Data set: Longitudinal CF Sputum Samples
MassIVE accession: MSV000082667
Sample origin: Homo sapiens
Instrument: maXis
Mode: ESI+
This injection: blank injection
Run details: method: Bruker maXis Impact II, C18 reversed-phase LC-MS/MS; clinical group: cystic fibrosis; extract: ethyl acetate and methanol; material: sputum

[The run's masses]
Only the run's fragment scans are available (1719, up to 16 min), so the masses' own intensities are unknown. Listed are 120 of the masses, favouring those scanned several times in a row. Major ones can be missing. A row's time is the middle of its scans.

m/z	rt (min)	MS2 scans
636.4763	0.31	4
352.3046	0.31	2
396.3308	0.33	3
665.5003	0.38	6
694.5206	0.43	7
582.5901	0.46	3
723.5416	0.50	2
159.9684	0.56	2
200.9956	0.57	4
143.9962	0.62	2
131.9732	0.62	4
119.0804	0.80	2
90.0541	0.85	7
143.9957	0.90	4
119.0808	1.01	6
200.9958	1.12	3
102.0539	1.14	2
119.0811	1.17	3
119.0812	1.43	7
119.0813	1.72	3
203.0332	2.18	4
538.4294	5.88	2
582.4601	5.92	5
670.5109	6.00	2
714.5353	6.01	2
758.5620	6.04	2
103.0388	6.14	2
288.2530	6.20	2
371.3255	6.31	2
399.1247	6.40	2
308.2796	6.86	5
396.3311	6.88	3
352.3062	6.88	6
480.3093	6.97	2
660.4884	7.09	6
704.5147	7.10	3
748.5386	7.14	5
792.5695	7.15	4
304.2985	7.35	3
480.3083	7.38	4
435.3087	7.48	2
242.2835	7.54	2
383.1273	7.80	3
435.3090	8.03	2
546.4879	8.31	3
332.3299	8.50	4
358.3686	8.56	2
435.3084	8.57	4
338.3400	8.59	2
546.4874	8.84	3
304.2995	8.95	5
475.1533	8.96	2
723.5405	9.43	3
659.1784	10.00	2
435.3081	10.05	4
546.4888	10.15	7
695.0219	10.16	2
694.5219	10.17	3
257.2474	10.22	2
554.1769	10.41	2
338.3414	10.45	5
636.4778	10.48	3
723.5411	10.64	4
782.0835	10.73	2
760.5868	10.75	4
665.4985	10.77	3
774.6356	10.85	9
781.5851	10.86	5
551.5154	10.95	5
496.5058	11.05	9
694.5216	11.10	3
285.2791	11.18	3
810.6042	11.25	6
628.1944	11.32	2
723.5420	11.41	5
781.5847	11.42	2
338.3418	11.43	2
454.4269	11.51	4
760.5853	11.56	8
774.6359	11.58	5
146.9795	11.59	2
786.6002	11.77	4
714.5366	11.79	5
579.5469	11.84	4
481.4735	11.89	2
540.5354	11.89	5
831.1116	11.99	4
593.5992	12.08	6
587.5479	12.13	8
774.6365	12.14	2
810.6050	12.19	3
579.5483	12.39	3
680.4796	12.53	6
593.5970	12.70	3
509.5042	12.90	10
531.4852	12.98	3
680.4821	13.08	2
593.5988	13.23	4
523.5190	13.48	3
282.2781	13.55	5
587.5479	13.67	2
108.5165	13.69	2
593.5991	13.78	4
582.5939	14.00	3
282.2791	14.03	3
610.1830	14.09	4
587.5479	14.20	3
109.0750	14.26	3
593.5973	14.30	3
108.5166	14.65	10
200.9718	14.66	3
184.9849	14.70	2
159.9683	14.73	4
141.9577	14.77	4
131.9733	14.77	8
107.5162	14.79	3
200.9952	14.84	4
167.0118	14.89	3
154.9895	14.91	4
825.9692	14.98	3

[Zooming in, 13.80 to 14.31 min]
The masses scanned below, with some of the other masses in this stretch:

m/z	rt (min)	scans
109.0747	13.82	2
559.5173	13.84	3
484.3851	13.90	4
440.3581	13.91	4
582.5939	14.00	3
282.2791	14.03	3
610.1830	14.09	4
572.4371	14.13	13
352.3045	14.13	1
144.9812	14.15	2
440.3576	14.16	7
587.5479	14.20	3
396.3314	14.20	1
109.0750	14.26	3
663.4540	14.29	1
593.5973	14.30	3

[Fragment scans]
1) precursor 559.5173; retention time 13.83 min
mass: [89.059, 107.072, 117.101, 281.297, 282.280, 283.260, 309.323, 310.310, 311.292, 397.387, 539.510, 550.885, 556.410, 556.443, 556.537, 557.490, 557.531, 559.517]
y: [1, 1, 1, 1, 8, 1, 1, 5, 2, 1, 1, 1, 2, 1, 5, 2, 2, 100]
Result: Small ions: 117.101 C5H13N2O+, 89.059 C4H9O2+. No formula scored well. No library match.

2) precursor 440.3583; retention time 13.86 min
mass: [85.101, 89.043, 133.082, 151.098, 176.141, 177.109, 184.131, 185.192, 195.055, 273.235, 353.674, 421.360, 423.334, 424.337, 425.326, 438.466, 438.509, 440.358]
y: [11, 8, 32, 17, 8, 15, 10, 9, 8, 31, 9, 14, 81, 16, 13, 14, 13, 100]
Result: Losses from the precursor: NH3 to 423.334. Small ions: 85.101 C6H13+. No formula scored well. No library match.

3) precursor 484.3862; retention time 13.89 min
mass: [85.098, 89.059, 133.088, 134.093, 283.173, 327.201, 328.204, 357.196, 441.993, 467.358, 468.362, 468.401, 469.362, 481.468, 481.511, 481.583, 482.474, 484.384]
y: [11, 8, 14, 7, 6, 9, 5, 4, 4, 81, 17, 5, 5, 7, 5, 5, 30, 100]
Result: Losses from the precursor: NH3 to 467.358. Small ions: 89.059 C4H9O2+. No formula scored well. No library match.

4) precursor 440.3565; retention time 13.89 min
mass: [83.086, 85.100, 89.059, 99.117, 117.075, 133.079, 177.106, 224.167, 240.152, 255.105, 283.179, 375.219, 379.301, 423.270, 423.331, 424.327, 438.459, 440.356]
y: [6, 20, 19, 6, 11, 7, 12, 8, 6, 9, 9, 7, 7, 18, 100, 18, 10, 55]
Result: Losses from the precursor: NH3 to 423.331. Small ions: 99.117 C7H15+, 89.059 C4H9O2+, 85.100 C6H13+, 83.086 C6H11+. Commonly read as 89.059 (polyethylene glycol unit), though other structures fit. No formula scored well. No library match.

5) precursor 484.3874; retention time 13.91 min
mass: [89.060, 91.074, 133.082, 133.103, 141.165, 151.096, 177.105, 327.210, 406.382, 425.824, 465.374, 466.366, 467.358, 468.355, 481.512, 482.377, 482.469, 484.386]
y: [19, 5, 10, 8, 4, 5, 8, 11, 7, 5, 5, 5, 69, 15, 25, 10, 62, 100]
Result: Losses from the precursor: NH3 to 467.358. Small ions: 91.074 C4H11O2+, 89.060 C4H9O2+. Commonly read as 89.060 (polyethylene glycol unit), though other structures fit. No formula scored well. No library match.

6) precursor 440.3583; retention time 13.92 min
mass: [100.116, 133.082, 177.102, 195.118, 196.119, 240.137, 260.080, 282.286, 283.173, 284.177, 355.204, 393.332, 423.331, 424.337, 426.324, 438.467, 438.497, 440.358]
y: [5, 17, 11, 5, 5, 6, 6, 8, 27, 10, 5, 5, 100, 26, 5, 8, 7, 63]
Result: Losses from the precursor: NH3 to 423.331. No formula scored well. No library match.

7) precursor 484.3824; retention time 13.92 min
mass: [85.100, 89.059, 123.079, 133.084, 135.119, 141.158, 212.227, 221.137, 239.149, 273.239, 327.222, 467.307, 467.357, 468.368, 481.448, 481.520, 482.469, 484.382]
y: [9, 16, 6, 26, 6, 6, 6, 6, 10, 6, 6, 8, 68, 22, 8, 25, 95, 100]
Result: Best ion formula, uncertain: C24H54NO8+. The call may need more than this one scan.

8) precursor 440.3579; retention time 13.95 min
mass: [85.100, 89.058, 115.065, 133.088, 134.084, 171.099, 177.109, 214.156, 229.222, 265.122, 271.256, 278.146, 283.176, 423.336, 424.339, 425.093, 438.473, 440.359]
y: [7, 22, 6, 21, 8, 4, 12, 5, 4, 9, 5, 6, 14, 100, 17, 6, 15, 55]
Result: Best ion formula, uncertain: C22H50NO7+. The call may need more than this one scan.

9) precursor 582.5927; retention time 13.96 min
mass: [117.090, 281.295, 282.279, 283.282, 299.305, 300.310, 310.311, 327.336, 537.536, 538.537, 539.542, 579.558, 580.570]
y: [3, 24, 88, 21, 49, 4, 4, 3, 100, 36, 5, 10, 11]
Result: Likely formula C36H72N2O2 ([M+NH4]+, ion C36H76N3O2+). Confidence 0.80.
Candidates for C36H72N2O2 [M+NH4]+, with the chance of each:
  N-[2-(hexadecanoylamino)ethyl]octadecanamide, CCCCCCCCCCCCCCCCCC(=O)NCCNC(=O)CCCCCCCCCCCCCCC, p=0.60
  none of these, p=0.40
Fragment ions:
  537.536 = C34H69N2O2+
  299.305 = C18H39N2O+
  282.279 = C18H36NO+
  281.295 = C18H37N2+

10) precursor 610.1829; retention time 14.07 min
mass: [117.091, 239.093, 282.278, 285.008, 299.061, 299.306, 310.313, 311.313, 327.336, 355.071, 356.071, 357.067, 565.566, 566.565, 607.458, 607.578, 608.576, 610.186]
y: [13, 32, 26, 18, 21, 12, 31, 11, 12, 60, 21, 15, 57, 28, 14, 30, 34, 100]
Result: Likely siloxane background ion. A better scan would help confirm this. Confidence 0.93.

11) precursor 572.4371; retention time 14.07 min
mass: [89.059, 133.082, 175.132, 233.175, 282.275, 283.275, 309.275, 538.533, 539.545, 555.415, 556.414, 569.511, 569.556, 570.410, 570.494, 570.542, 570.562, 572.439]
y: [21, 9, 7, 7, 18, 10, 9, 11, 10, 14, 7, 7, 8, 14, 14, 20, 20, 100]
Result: Small ions: 89.059 C4H9O2+. Commonly read as 89.059 (polyethylene glycol unit), though other structures fit. No formula scored well. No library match.

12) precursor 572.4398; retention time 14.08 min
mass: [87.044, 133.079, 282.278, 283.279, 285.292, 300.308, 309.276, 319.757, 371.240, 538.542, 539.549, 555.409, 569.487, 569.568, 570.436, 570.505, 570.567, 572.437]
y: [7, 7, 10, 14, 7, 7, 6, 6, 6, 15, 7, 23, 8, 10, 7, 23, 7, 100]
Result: Losses from the precursor: NH3 to 555.409. Small ions: 87.044 C4H7O2+. No formula scored well. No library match.

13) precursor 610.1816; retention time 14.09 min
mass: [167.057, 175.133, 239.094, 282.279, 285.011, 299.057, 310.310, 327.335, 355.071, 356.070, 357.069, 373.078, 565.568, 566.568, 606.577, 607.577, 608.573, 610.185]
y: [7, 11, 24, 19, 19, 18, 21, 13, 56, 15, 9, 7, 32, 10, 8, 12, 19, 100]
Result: Likely siloxane background ion. A better scan would help confirm this. Confidence 0.93.

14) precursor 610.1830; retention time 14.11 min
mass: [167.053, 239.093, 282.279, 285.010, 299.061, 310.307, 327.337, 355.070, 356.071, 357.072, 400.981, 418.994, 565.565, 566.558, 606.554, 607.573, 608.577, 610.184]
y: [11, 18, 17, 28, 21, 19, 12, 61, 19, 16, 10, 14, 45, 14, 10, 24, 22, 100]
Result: Likely siloxane background ion. A better scan would help confirm this. Confidence 0.93.

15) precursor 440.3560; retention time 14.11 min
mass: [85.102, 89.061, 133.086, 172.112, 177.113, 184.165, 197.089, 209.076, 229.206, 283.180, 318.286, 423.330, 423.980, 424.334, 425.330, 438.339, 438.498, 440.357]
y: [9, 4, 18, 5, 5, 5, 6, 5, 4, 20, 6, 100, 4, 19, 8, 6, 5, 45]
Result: Best ion formula, uncertain: C22H50NO7+. The call may need more than this one scan. Confidence 0.55.
Candidates for C22H46O7 [M+NH4]+, with the chance of each:
  CCCCCCCCCCOCCOCCOCCOCCOCCOCCO, p=0.22
  none of these, p=0.78
Fragment ions:
  440.357 = C22H50NO7+ (precursor)
  423.330 = C22H47O7+
  177.113 = C8H17O4+
  172.112 = C12H14N+
  133.086 = C6H13O3+
  89.061 = C4H9O2+
  85.102 = C6H13+

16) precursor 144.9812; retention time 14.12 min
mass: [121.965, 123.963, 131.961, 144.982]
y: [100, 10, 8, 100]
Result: Likely inorganic or metal-containing ion. Confidence 0.80.

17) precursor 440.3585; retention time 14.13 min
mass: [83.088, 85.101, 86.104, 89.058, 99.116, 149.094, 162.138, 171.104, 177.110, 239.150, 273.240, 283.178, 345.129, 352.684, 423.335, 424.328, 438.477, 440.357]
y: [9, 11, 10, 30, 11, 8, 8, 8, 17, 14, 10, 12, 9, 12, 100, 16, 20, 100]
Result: Small ions: 99.116 C7H15+, 89.058 C4H9O2+, 85.101 C6H13+. Commonly read as 89.058 (polyethylene glycol unit), though other structures fit. No formula scored well. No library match.

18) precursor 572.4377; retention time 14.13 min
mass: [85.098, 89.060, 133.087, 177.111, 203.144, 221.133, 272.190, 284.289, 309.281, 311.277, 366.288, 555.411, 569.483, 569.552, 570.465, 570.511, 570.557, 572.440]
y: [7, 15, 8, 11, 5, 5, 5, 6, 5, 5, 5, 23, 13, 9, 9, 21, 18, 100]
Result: Losses from the precursor: NH3 to 555.411. Small ions: 89.060 C4H9O2+. Commonly read as 89.060 (polyethylene glycol unit), though other structures fit. No formula scored well. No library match.

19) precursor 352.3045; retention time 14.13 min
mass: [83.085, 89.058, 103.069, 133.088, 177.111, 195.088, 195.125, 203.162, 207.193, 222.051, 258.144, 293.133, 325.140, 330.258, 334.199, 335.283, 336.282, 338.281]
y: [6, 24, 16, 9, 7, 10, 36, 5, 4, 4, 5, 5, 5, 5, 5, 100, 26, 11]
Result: Best ion formula, uncertain: C18H42NO5+. The call may need more than this one scan.

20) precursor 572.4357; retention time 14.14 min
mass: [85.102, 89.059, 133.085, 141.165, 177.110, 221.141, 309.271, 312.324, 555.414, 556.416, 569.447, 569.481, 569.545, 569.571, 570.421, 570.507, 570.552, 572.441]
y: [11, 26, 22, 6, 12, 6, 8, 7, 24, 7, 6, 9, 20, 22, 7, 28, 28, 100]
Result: Best ion formula, uncertain: C28H62NO10+.

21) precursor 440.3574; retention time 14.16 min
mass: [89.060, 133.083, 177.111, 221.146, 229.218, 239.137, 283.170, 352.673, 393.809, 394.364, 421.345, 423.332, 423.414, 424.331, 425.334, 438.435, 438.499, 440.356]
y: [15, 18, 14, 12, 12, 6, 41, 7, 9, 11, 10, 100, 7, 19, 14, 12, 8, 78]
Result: Best ion formula, uncertain: C22H50NO7+. The call may need more than this one scan.

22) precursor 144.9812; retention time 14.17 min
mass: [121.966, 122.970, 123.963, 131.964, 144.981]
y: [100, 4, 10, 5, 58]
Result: Likely inorganic or metal-containing ion. Confidence 0.80.

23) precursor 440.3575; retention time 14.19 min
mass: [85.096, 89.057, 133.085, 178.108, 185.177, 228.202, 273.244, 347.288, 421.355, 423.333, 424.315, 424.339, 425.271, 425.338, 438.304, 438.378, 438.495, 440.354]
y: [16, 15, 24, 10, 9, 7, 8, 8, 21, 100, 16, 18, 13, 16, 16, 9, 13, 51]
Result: Best ion formula, uncertain: C22H50NO7+. The call may need more than this one scan.

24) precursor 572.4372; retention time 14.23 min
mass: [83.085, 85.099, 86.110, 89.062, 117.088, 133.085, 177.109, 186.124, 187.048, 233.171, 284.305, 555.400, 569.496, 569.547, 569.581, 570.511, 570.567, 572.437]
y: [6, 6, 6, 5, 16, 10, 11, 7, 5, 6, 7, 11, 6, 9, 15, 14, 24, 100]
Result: Small ions: 83.085 C6H11+. No formula scored well. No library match.

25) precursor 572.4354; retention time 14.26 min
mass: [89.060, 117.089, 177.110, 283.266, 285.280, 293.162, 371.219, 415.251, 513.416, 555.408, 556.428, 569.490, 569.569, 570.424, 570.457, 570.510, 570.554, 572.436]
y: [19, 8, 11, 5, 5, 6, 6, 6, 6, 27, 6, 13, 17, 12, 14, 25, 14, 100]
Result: Best ion formula, uncertain: C28H62NO10+. The call may need more than this one scan.

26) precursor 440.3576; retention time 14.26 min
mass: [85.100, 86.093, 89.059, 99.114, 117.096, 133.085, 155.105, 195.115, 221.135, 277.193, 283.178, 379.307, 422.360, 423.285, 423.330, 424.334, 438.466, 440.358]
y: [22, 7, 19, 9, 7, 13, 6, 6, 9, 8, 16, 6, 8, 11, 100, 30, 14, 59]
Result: Best ion formula, uncertain: C22H50NO7+. The call may need more than this one scan. Confidence 0.66.
Candidates for C22H46O7 [M+NH4]+, with the chance of each:
  CCCCCCCCCCOCCOCCOCCOCCOCCOCCO, p=0.30
  CC(C)CCCCCCCOCCOCCOCCOCCOCCOCCO, p=0.03
  none of these, p=0.67
Fragment ions:
  440.358 = C22H50NO7+ (precursor)
  423.330 = C22H47O7+
  379.307 = C20H43O6+
  155.105 = C9H15O2+
  133.085 = C6H13O3+
  89.059 = C4H9O2+
  85.100 = C6H13+

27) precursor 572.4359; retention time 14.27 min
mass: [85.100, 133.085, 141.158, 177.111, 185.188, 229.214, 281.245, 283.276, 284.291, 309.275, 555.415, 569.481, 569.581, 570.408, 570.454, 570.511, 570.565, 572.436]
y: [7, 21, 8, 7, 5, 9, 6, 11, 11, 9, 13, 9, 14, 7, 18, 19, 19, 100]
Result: Best ion formula, uncertain: C28H62NO10+.

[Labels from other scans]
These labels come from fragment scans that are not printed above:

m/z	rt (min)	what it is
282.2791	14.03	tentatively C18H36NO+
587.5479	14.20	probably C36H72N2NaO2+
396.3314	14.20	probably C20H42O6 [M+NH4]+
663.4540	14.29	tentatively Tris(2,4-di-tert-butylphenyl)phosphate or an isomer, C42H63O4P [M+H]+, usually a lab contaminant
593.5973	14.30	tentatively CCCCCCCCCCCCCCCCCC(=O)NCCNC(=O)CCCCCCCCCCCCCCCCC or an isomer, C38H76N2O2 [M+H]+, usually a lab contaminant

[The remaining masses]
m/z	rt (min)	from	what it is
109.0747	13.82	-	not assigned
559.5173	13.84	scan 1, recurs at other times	not assigned (perhaps background, or a peak's tail)
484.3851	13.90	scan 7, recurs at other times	tentatively C24H54NO8+ (perhaps background, or a peak's tail)
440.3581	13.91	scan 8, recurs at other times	tentatively C22H50NO7+ (perhaps background, or a peak's tail)
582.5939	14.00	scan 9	probably C36H72N2O2 [M+NH4]+
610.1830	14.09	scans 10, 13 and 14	probably a siloxane background ion
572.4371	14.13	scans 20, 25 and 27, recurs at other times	tentatively C28H62NO10+ (perhaps background, or a peak's tail)
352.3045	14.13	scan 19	tentatively C18H42NO5+
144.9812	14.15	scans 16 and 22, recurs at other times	probably an inorganic or metal-containing ion (perhaps background, or a peak's tail)
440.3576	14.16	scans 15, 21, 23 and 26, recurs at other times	tentatively C22H50NO7+ (perhaps background, or a peak's tail)
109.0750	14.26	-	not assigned